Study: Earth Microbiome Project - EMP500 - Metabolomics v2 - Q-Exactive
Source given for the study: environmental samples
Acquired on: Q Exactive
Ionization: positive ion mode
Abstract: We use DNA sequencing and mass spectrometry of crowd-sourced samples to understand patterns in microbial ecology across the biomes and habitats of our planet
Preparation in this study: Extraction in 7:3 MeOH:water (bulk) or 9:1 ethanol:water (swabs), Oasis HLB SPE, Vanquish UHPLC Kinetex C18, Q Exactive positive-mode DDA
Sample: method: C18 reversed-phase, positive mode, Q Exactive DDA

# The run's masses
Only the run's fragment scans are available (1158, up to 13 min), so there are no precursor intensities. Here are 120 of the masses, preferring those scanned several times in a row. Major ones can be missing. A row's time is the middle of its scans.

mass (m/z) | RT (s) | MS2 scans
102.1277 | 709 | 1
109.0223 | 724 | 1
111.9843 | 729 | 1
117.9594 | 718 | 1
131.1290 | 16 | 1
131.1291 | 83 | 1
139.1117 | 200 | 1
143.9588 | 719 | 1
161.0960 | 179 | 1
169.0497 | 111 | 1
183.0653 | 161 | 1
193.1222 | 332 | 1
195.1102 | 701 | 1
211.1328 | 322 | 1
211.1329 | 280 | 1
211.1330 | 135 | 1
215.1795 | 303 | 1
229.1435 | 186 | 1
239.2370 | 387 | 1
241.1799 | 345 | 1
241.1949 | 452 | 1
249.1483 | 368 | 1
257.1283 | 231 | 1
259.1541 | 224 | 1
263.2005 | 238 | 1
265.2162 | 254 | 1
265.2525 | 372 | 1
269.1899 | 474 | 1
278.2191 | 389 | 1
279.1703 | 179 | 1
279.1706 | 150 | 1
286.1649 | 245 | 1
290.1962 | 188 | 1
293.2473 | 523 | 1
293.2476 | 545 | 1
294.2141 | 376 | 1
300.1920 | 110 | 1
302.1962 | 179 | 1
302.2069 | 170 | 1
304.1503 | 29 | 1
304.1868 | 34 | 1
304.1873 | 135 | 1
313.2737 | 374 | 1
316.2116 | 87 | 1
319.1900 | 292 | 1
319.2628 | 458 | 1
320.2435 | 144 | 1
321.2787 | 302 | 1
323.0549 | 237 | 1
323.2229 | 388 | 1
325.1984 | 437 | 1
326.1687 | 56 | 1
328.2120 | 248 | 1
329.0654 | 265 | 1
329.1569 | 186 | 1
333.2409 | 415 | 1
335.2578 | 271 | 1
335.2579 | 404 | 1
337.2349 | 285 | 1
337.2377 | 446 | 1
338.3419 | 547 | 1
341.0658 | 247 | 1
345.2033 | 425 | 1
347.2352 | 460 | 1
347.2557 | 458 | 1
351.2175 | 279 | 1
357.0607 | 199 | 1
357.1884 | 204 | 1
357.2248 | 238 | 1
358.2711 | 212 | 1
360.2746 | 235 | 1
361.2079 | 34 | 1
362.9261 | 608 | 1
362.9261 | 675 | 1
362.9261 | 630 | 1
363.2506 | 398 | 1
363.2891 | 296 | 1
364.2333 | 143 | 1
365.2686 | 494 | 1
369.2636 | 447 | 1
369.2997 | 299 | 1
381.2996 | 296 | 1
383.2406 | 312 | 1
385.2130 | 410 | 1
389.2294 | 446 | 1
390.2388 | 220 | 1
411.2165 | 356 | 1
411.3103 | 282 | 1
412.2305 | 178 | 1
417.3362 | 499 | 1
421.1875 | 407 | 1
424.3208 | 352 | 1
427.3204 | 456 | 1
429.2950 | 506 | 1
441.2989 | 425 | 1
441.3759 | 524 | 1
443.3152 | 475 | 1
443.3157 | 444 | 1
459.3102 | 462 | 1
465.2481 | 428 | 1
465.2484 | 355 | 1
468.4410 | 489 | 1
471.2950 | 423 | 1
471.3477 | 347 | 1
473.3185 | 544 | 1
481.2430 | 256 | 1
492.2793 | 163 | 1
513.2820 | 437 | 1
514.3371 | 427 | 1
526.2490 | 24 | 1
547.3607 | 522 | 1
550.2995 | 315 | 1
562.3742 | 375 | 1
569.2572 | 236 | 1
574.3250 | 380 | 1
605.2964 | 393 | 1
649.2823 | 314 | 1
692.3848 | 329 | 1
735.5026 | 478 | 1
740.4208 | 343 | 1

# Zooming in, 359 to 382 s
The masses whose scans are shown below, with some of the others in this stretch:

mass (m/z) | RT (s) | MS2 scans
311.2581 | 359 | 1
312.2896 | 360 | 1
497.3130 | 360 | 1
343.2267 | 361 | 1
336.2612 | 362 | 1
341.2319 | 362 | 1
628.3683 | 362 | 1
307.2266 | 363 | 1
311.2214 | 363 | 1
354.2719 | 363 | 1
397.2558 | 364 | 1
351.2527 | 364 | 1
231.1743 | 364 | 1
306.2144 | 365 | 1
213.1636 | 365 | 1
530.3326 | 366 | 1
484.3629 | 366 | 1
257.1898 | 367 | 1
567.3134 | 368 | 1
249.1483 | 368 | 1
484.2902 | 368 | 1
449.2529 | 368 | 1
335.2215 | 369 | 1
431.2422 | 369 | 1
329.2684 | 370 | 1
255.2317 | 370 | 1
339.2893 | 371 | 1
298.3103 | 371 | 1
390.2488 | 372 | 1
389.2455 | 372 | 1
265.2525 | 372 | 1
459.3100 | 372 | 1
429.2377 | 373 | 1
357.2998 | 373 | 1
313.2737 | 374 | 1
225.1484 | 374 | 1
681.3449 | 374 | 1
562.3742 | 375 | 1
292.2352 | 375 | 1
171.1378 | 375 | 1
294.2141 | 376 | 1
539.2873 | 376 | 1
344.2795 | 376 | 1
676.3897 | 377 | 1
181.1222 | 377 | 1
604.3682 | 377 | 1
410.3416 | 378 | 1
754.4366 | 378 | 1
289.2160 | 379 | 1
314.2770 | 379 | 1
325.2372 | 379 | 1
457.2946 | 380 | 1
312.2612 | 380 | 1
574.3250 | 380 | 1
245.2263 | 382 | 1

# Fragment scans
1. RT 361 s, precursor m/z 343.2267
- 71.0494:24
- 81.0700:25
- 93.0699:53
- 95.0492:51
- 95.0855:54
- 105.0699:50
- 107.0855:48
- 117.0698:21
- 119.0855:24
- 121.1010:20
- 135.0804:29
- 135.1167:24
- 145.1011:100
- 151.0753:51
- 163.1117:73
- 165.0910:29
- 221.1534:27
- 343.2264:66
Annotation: The ion is C22H31O3+. (p = 1.00).
Peak assignments:
  m/z 71.0494 C4H7O+
  m/z 81.0700 C6H9+
  m/z 93.0699 C7H9+
  m/z 95.0492 C6H7O+
  m/z 95.0855 C7H11+
  m/z 105.0699 C8H9+
  m/z 107.0855 C8H11+
  m/z 117.0698 C9H9+
  m/z 119.0855 C9H11+
  m/z 135.0804 C9H11O+
  m/z 151.0753 C9H11O2+
  m/z 163.1117 C11H15O+
  m/z 165.0910 C10H13O2+
  m/z 221.1534 C14H21O2+
  m/z 343.2264 C22H31O3+ (precursor)

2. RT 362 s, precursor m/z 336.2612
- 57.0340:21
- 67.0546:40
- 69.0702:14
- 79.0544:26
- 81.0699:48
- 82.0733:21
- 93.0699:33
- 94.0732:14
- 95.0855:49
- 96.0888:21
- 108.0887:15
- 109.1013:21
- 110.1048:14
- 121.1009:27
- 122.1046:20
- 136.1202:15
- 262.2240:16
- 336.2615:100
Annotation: The ion is C21H35O3+. What was isolated is the M+1 isotope of that ion. (p = 0.98)

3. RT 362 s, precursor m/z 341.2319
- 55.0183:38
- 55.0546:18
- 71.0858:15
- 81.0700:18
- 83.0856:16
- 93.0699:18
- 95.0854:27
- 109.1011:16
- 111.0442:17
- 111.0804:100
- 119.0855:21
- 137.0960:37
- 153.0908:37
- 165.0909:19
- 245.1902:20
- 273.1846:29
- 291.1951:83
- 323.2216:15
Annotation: The ion is C19H33O5+. (p = 0.99).
Peak assignments:
  m/z 55.0183 C3H3O+
  m/z 55.0546 C4H7+
  m/z 71.0858 C5H11+
  m/z 81.0700 C6H9+
  m/z 83.0856 C6H11+
  m/z 93.0699 C7H9+
  m/z 95.0854 C7H11+
  m/z 109.1011 C8H13+
  m/z 111.0442 C6H7O2+
  m/z 111.0804 C7H11O+
  m/z 119.0855 C9H11+
  m/z 137.0960 C9H13O+
  m/z 153.0908 C9H13O2+
  m/z 165.0909 C10H13O2+
  m/z 245.1902 C17H25O+
  m/z 273.1846 C18H25O2+
  m/z 291.1951 C18H27O3+
  m/z 323.2216 C19H31O4+

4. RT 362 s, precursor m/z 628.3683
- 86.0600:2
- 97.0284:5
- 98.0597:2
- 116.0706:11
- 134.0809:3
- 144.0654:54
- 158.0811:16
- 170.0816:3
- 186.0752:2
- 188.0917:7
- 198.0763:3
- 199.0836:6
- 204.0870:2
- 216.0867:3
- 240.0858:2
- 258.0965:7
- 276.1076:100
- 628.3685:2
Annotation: Ranked ion formulas (unconfirmed): C32H54NO11+, score 0.70. Under C32H54NO11+: peaks explained: 276.1076 C11H18NO7+, 258.0965 C11H16NO6+, 188.0917 C8H14NO4+, 158.0811 C7H12NO3+, 97.0284 C5H5O2+. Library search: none.

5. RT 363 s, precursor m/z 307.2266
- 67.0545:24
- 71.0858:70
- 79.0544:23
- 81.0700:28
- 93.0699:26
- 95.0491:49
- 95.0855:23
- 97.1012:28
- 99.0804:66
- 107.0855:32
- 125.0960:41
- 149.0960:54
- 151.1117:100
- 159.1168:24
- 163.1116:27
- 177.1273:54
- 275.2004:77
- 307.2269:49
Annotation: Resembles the [M+H-H2O]+ spectrum of FA 18:3;O2 (m/z 293.2111); the precursor differs by +CH2. Ion formula C19H31O3+. Reads as one more CH2 (methylated form or homolog). Treat the relationship as a lead only.
Peak assignments:
  m/z 67.0545 C5H7+
  m/z 71.0858 C5H11+
  m/z 79.0544 C6H7+
  m/z 81.0700 C6H9+
  m/z 93.0699 C7H9+
  m/z 95.0491 C6H7O+
  m/z 95.0855 C7H11+
  m/z 97.1012 C7H13+
  m/z 99.0804 C6H11O+
  m/z 107.0855 C8H11+
  m/z 125.0960 C8H13O+
  m/z 149.0960 C10H13O+
  m/z 151.1117 C10H15O+
  m/z 159.1168 C12H15+
  m/z 163.1116 C11H15O+
  m/z 177.1273 C12H17O+
  m/z 275.2004 C18H27O2+
  m/z 307.2269 C19H31O3+ (precursor)

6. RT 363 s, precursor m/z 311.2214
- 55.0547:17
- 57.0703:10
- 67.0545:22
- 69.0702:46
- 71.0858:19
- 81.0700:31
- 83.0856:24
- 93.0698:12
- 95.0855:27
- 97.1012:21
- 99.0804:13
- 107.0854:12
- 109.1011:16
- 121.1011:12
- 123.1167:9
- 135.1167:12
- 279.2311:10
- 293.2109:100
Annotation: The ion is C18H31O4+. (p = 1.00).
Peak assignments:
  m/z 55.0547 C4H7+
  m/z 57.0703 C4H9+
  m/z 67.0545 C5H7+
  m/z 69.0702 C5H9+
  m/z 71.0858 C5H11+
  m/z 81.0700 C6H9+
  m/z 83.0856 C6H11+
  m/z 93.0698 C7H9+
  m/z 95.0855 C7H11+
  m/z 97.1012 C7H13+
  m/z 99.0804 C6H11O+
  m/z 107.0854 C8H11+
  m/z 109.1011 C8H13+
  m/z 123.1167 C9H15+
  m/z 293.2109 C18H29O3+

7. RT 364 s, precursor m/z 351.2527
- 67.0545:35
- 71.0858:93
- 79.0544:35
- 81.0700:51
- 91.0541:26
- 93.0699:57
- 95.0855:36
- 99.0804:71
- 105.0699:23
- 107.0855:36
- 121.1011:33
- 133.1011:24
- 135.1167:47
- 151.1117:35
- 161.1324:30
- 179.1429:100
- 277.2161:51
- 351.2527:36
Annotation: The ion is C21H35O4+. (p = 1.00).
Peak assignments:
  m/z 67.0545 C5H7+
  m/z 71.0858 C5H11+
  m/z 79.0544 C6H7+
  m/z 81.0700 C6H9+
  m/z 91.0541 C7H7+
  m/z 93.0699 C7H9+
  m/z 95.0855 C7H11+
  m/z 99.0804 C6H11O+
  m/z 105.0699 C8H9+
  m/z 107.0855 C8H11+
  m/z 151.1117 C10H15O+
  m/z 161.1324 C12H17+
  m/z 179.1429 C12H19O+
  m/z 277.2161 C18H29O2+
  m/z 351.2527 C21H35O4+ (precursor)

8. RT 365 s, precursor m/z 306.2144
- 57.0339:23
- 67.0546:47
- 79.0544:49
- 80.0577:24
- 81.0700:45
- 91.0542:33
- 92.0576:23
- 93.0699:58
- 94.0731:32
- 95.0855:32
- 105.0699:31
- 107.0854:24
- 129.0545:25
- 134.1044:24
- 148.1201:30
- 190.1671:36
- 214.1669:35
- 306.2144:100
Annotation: The ion is C19H29O3+. What was isolated is the M+1 isotope of that ion. (p = 0.97)

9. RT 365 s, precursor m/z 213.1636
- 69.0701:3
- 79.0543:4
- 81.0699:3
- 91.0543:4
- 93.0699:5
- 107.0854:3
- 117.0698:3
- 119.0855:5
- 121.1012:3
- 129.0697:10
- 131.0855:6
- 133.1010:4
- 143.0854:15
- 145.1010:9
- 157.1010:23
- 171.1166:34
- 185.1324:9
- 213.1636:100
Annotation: The ion is C16H21+. (p = 1.00).
Peak assignments:
  m/z 69.0701 C5H9+
  m/z 79.0543 C6H7+
  m/z 81.0699 C6H9+
  m/z 91.0543 C7H7+
  m/z 93.0699 C7H9+
  m/z 107.0854 C8H11+
  m/z 117.0698 C9H9+
  m/z 119.0855 C9H11+
  m/z 129.0697 C10H9+
  m/z 143.0854 C11H11+
  m/z 157.1010 C12H13+
  m/z 171.1166 C13H15+
  m/z 185.1324 C14H17+
  m/z 213.1636 C16H21+ (precursor)

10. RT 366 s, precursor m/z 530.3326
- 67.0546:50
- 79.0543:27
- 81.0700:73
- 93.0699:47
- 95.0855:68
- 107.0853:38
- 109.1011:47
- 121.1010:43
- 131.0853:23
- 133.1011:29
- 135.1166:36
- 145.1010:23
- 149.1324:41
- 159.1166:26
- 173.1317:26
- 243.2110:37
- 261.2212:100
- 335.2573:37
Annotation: Tentative composition C27H48NO9+. (p = 0.83).
Peak assignments:
  m/z 67.0546 C5H7+
  m/z 79.0543 C6H7+
  m/z 81.0700 C6H9+
  m/z 93.0699 C7H9+
  m/z 95.0855 C7H11+
  m/z 107.0853 C8H11+
  m/z 109.1011 C8H13+
  m/z 149.1324 C11H17+
  m/z 159.1166 C12H15+
  m/z 173.1317 C13H17+
  m/z 243.2110 C18H27+
  m/z 261.2212 C18H29O+
  m/z 335.2573 C21H35O3+

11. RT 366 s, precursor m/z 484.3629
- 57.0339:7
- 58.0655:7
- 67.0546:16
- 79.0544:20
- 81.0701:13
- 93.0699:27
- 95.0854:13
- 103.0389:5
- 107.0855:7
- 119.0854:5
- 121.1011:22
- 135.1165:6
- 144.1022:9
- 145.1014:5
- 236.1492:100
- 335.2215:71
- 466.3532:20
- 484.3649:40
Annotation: LDGTS 17:2, C27H49NO6, [M+H]+; lyso-DGTS or lyso-DGTA betaine lipid by its class-specific fragments. The chain is known only by its carbons and double bonds.
Peak assignments:
  m/z 57.0339 C3H5O+
  m/z 58.0655 C3H8N+
  m/z 67.0546 C5H7+
  m/z 79.0544 C6H7+
  m/z 81.0701 C6H9+
  m/z 93.0699 C7H9+
  m/z 95.0854 C7H11+
  m/z 103.0389 C4H7O3+
  m/z 107.0855 C8H11+
  m/z 119.0854 C9H11+
  m/z 144.1022 C7H14NO2+
  m/z 236.1492 C10H22NO5+
  m/z 466.3532 C27H48NO5+
  m/z 484.3649 C27H50NO6+ (precursor)

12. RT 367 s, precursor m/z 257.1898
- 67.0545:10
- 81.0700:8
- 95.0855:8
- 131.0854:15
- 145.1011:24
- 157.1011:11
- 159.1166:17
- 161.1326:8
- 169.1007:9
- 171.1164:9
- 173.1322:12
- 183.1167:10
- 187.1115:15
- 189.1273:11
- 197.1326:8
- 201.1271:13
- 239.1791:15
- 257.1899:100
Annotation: The ion is C18H25O+. (p = 1.00).
Peak assignments:
  m/z 67.0545 C5H7+
  m/z 81.0700 C6H9+
  m/z 95.0855 C7H11+
  m/z 157.1011 C12H13+
  m/z 159.1166 C12H15+
  m/z 161.1326 C12H17+
  m/z 169.1007 C13H13+
  m/z 171.1164 C13H15+
  m/z 173.1322 C13H17+
  m/z 183.1167 C14H15+
  m/z 187.1115 C13H15O+
  m/z 189.1273 C13H17O+
  m/z 197.1326 C15H17+
  m/z 201.1271 C14H17O+
  m/z 239.1791 C18H23+
  m/z 257.1899 C18H25O+ (precursor)

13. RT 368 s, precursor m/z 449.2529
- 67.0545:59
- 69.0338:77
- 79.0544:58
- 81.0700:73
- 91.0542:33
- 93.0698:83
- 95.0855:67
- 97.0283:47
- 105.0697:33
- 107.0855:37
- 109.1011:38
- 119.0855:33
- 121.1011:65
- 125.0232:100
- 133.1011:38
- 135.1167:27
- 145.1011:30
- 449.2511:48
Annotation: Tentative composition C25H37O7+. (p = 0.87).
Peak assignments:
  m/z 67.0545 C5H7+
  m/z 69.0338 C4H5O+
  m/z 79.0544 C6H7+
  m/z 81.0700 C6H9+
  m/z 91.0542 C7H7+
  m/z 93.0698 C7H9+
  m/z 95.0855 C7H11+
  m/z 97.0283 C5H5O2+
  m/z 105.0697 C8H9+
  m/z 107.0855 C8H11+
  m/z 109.1011 C8H13+
  m/z 119.0855 C9H11+
  m/z 125.0232 C6H5O3+
  m/z 449.2511 C25H37O7+ (precursor)

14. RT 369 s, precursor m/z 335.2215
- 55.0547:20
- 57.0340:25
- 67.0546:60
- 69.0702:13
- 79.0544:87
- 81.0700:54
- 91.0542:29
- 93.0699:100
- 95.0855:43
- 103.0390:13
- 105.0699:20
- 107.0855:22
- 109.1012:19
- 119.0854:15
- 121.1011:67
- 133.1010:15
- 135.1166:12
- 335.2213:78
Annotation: The ion is C20H31O4+. Another ion of the same compound would help confirm this. (p = 0.97).
Peak assignments:
  m/z 55.0547 C4H7+
  m/z 57.0340 C3H5O+
  m/z 67.0546 C5H7+
  m/z 69.0702 C5H9+
  m/z 79.0544 C6H7+
  m/z 81.0700 C6H9+
  m/z 91.0542 C7H7+
  m/z 93.0699 C7H9+
  m/z 95.0855 C7H11+
  m/z 103.0390 C4H7O3+
  m/z 105.0699 C8H9+
  m/z 107.0855 C8H11+
  m/z 109.1012 C8H13+
  m/z 119.0854 C9H11+
  m/z 335.2213 C20H31O4+ (precursor)

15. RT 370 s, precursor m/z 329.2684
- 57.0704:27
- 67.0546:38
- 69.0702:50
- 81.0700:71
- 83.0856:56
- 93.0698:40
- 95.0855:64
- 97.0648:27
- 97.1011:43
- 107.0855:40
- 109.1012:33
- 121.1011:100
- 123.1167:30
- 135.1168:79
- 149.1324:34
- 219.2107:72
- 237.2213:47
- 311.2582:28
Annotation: Ion C19H37O4+, likely [M+H]+ of C19H36O4; structure open. (p = 0.97). Class: Glycerolipids.
Peak assignments:
  m/z 57.0704 C4H9+
  m/z 67.0546 C5H7+
  m/z 69.0702 C5H9+
  m/z 81.0700 C6H9+
  m/z 83.0856 C6H11+
  m/z 93.0698 C7H9+
  m/z 95.0855 C7H11+
  m/z 97.0648 C6H9O+
  m/z 97.1011 C7H13+
  m/z 107.0855 C8H11+
  m/z 109.1012 C8H13+
  m/z 123.1167 C9H15+
  m/z 149.1324 C11H17+
  m/z 219.2107 C16H27+
  m/z 237.2213 C16H29O+
  m/z 311.2582 C19H35O3+

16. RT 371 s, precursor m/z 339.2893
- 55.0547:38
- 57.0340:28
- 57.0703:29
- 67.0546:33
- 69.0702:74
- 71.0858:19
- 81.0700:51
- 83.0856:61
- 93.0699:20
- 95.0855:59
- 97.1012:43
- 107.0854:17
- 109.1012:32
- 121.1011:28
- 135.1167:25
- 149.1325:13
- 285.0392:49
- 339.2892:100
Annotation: The ion is C21H39O3+. (p = 1.00).
Peak assignments:
  m/z 55.0547 C4H7+
  m/z 57.0340 C3H5O+
  m/z 57.0703 C4H9+
  m/z 67.0546 C5H7+
  m/z 69.0702 C5H9+
  m/z 71.0858 C5H11+
  m/z 81.0700 C6H9+
  m/z 83.0856 C6H11+
  m/z 93.0699 C7H9+
  m/z 95.0855 C7H11+
  m/z 97.1012 C7H13+
  m/z 107.0854 C8H11+
  m/z 109.1012 C8H13+
  m/z 149.1325 C11H17+
  m/z 339.2892 C21H39O3+ (precursor)

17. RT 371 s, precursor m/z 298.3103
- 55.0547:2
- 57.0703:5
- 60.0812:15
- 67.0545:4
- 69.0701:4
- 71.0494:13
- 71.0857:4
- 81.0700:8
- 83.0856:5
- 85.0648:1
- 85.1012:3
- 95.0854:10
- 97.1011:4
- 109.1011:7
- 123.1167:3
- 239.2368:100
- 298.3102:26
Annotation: Ion C19H40NO+, likely [M]+ of C19H40NO; structure open. (p = 0.76).
Peak assignments:
  m/z 57.0703 C4H9+
  m/z 60.0812 C3H10N+
  m/z 71.0494 C4H7O+
  m/z 81.0700 C6H9+
  m/z 83.0856 C6H11+
  m/z 95.0854 C7H11+
  m/z 109.1011 C8H13+
  m/z 239.2368 C16H31O+
  m/z 298.3102 C19H40NO+ (precursor)
Ranked candidates for C19H40NO [M]+:
  CCCCCCCCCCCCC(=O)CCC[N+](C)(C)C (in silico), p=0.15
  trimethyl(5-oxohexadecyl)azanium, CCCCCCCCCCCC(=O)CCCC[N+](C)(C)C, p=0.05
  not listed, p=0.80

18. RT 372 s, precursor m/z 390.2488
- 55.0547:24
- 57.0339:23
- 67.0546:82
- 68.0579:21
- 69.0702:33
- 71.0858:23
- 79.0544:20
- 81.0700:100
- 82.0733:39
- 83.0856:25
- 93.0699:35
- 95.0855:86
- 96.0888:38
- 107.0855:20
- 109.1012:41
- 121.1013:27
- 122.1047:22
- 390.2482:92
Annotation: Ranked ion formulas (unconfirmed): C19H36NO7+, score 0.57. Under C19H36NO7+: fragments: 109.1012 C8H13+, 107.0855 C8H11+, 95.0855 C7H11+, 93.0699 C7H9+, 83.0856 C6H11+, 81.0700 C6H9+, 79.0544 C6H7+, 71.0858 C5H11+, 69.0702 C5H9+, 67.0546 C5H7+, 57.0339 C3H5O+, 55.0547 C4H7+. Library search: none.

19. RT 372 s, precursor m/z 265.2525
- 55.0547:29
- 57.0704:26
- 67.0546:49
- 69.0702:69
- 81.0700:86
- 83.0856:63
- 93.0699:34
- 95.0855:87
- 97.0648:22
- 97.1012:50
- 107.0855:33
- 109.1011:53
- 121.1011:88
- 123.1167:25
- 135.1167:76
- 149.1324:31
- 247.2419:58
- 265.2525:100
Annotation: The ion is C18H33O+. (p = 1.00).
Peak assignments:
  m/z 55.0547 C4H7+
  m/z 57.0704 C4H9+
  m/z 67.0546 C5H7+
  m/z 69.0702 C5H9+
  m/z 81.0700 C6H9+
  m/z 83.0856 C6H11+
  m/z 93.0699 C7H9+
  m/z 95.0855 C7H11+
  m/z 97.0648 C6H9O+
  m/z 97.1012 C7H13+
  m/z 107.0855 C8H11+
  m/z 109.1011 C8H13+
  m/z 123.1167 C9H15+
  m/z 149.1324 C11H17+
  m/z 247.2419 C18H31+
  m/z 265.2525 C18H33O+ (precursor)

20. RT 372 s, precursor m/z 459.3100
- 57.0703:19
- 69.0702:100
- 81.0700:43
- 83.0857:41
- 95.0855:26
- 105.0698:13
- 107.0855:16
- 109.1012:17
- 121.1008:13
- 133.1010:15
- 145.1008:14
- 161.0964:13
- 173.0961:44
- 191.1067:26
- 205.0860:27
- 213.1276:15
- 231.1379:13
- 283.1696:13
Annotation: The ion is C28H43O5+. (p = 0.99).
Peak assignments:
  m/z 57.0703 C4H9+
  m/z 69.0702 C5H9+
  m/z 81.0700 C6H9+
  m/z 83.0857 C6H11+
  m/z 95.0855 C7H11+
  m/z 105.0698 C8H9+
  m/z 107.0855 C8H11+
  m/z 109.1012 C8H13+
  m/z 161.0964 C11H13O+
  m/z 173.0961 C12H13O+
  m/z 191.1067 C12H15O2+
  m/z 205.0860 C12H13O3+
  m/z 213.1276 C15H17O+
  m/z 231.1379 C15H19O2+
  m/z 283.1696 C19H23O2+

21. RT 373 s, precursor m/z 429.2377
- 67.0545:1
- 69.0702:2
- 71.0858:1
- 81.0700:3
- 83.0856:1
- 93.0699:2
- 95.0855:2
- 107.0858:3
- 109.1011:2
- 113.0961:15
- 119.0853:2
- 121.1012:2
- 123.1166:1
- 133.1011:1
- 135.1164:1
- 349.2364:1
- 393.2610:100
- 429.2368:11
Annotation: Mass differences fit HCl to 393.2610. Small ions: 113.0961 C7H13O+. Formula: undetermined. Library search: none.

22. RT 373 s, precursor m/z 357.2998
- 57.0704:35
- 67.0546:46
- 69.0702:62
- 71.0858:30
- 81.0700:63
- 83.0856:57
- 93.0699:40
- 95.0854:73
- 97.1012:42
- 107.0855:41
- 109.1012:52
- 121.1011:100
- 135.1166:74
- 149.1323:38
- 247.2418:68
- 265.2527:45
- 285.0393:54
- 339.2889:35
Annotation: [M+H]+ of MG 18:1, C21H40O4. (p = 0.97).
Peak assignments:
  m/z 57.0704 C4H9+
  m/z 67.0546 C5H7+
  m/z 69.0702 C5H9+
  m/z 71.0858 C5H11+
  m/z 81.0700 C6H9+
  m/z 83.0856 C6H11+
  m/z 93.0699 C7H9+
  m/z 95.0854 C7H11+
  m/z 97.1012 C7H13+
  m/z 107.0855 C8H11+
  m/z 109.1012 C8H13+
  m/z 149.1323 C11H17+
  m/z 247.2418 C18H31+
  m/z 265.2527 C18H33O+
  m/z 339.2889 C21H39O3+

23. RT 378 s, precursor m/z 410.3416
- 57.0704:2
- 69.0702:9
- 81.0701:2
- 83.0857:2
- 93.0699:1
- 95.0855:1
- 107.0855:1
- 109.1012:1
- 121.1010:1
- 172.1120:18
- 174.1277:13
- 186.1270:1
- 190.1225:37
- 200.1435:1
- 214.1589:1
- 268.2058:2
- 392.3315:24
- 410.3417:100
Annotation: Ion C28H44NO+, likely [M+H]+ of C28H43NO; structure open. (p = 0.78).
Peak assignments:
  m/z 57.0704 C4H9+
  m/z 69.0702 C5H9+
  m/z 81.0701 C6H9+
  m/z 83.0857 C6H11+
  m/z 172.1120 C12H14N+
  m/z 174.1277 C12H16N+
  m/z 190.1225 C12H16NO+
  m/z 214.1589 C15H20N+
  m/z 268.2058 C19H26N+
  m/z 392.3315 C28H42N+
  m/z 410.3417 C28H44NO+ (precursor)

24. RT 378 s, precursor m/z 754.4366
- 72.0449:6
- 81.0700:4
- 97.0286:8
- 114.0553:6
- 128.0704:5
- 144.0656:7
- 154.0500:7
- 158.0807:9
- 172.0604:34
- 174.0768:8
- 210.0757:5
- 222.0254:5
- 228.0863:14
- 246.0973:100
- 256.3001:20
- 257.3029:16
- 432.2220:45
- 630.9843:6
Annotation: Ranked ion formulas (unconfirmed): C39H64NO13+, score 0.55. Under C39H64NO13+: assigned ions: 432.2220 C20H34NO9+, 256.3001 C17H38N+, 246.0973 C10H16NO6+, 228.0863 C10H14NO5+, 210.0757 C10H12NO4+, 174.0768 C7H12NO4+, 172.0604 C7H10NO4+, 158.0807 C7H12NO3+, 154.0500 C7H8NO3+, 97.0286 C5H5O2+, 81.0700 C6H9+. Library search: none.

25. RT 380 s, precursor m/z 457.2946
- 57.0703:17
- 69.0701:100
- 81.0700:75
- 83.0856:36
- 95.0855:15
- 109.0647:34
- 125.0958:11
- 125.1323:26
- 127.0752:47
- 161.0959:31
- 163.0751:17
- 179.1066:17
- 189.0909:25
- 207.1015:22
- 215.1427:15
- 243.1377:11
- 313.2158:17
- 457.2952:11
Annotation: The ion is C28H41O5+. (p = 1.00). Class: Prenol lipids.
Peak assignments:
  m/z 57.0703 C4H9+
  m/z 69.0701 C5H9+
  m/z 81.0700 C6H9+
  m/z 83.0856 C6H11+
  m/z 95.0855 C7H11+
  m/z 109.0647 C7H9O+
  m/z 125.0958 C8H13O+
  m/z 125.1323 C9H17+
  m/z 127.0752 C7H11O2+
  m/z 161.0959 C11H13O+
  m/z 163.0751 C10H11O2+
  m/z 179.1066 C11H15O2+
  m/z 189.0909 C12H13O2+
  m/z 207.1015 C12H15O3+
  m/z 215.1427 C15H19O+
  m/z 243.1377 C16H19O2+
  m/z 313.2158 C21H29O2+
  m/z 457.2952 C28H41O5+ (precursor)

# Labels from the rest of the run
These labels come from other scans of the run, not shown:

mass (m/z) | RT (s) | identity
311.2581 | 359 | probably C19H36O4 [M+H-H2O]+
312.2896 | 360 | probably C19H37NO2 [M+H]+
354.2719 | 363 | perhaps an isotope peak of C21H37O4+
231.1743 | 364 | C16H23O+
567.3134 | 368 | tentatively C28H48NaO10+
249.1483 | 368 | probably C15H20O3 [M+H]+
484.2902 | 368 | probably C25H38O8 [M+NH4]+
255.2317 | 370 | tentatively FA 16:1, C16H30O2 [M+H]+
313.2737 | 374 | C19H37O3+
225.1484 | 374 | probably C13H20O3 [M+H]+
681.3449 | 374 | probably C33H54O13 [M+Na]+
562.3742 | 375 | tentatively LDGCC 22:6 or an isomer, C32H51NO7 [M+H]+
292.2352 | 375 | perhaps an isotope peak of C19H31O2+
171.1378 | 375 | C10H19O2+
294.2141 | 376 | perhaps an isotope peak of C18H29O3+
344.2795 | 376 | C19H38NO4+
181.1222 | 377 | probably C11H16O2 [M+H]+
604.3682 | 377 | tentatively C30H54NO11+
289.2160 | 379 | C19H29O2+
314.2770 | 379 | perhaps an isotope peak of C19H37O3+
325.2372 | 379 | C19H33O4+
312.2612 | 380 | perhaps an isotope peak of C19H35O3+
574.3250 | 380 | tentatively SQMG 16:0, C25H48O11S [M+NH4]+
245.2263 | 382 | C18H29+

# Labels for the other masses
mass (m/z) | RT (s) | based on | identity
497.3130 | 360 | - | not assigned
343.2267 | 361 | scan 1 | C22H31O3+
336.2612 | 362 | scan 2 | perhaps an isotope peak of C21H35O3+
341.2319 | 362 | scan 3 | C19H33O5+
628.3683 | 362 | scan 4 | not assigned
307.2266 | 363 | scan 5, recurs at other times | C19H31O3+ (perhaps background, or a peak's tail)
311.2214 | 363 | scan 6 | C18H31O4+
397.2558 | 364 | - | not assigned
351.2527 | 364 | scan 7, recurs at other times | C21H35O4+ (perhaps background, or a peak's tail)
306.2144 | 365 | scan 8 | perhaps an isotope peak of C19H29O3+
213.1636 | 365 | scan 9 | C16H21+
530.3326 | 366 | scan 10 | tentatively C27H48NO9+
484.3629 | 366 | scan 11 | LDGTS 17:2, C27H49NO6 [M+H]+
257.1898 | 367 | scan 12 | C18H25O+
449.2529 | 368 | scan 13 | tentatively C25H37O7+
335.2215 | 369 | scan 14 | probably C20H31O4+
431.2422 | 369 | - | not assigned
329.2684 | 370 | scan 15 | probably C19H36O4 [M+H]+
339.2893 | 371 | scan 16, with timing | probably [M+H-H2O]+ of the molecule that gives 357.2998 (MG 18:1)
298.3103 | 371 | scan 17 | probably C19H40NO [M]+
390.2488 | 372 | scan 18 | not assigned
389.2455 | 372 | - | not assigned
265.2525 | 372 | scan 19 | C18H33O+
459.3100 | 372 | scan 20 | C28H43O5+
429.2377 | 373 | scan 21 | not assigned
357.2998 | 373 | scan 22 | MG 18:1, C21H40O4 [M+H]+
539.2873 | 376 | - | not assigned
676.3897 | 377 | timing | probably [M+NH4]+ of the molecule that gives 681.3449 (C33H54O13)
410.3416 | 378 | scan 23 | probably C28H43NO [M+H]+
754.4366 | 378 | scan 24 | not assigned
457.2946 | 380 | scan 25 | C28H41O5+

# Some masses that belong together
- At 373 s, 2 masses probably come from one molecule, MG 18:1 (C21H40O4): 357.2998 [M+H]+ and 339.2893 [M+H-H2O]+.
- At 374 s, 2 masses probably come from one molecule, C33H54O13: 681.3449 [M+Na]+ and 676.3897 [M+NH4]+.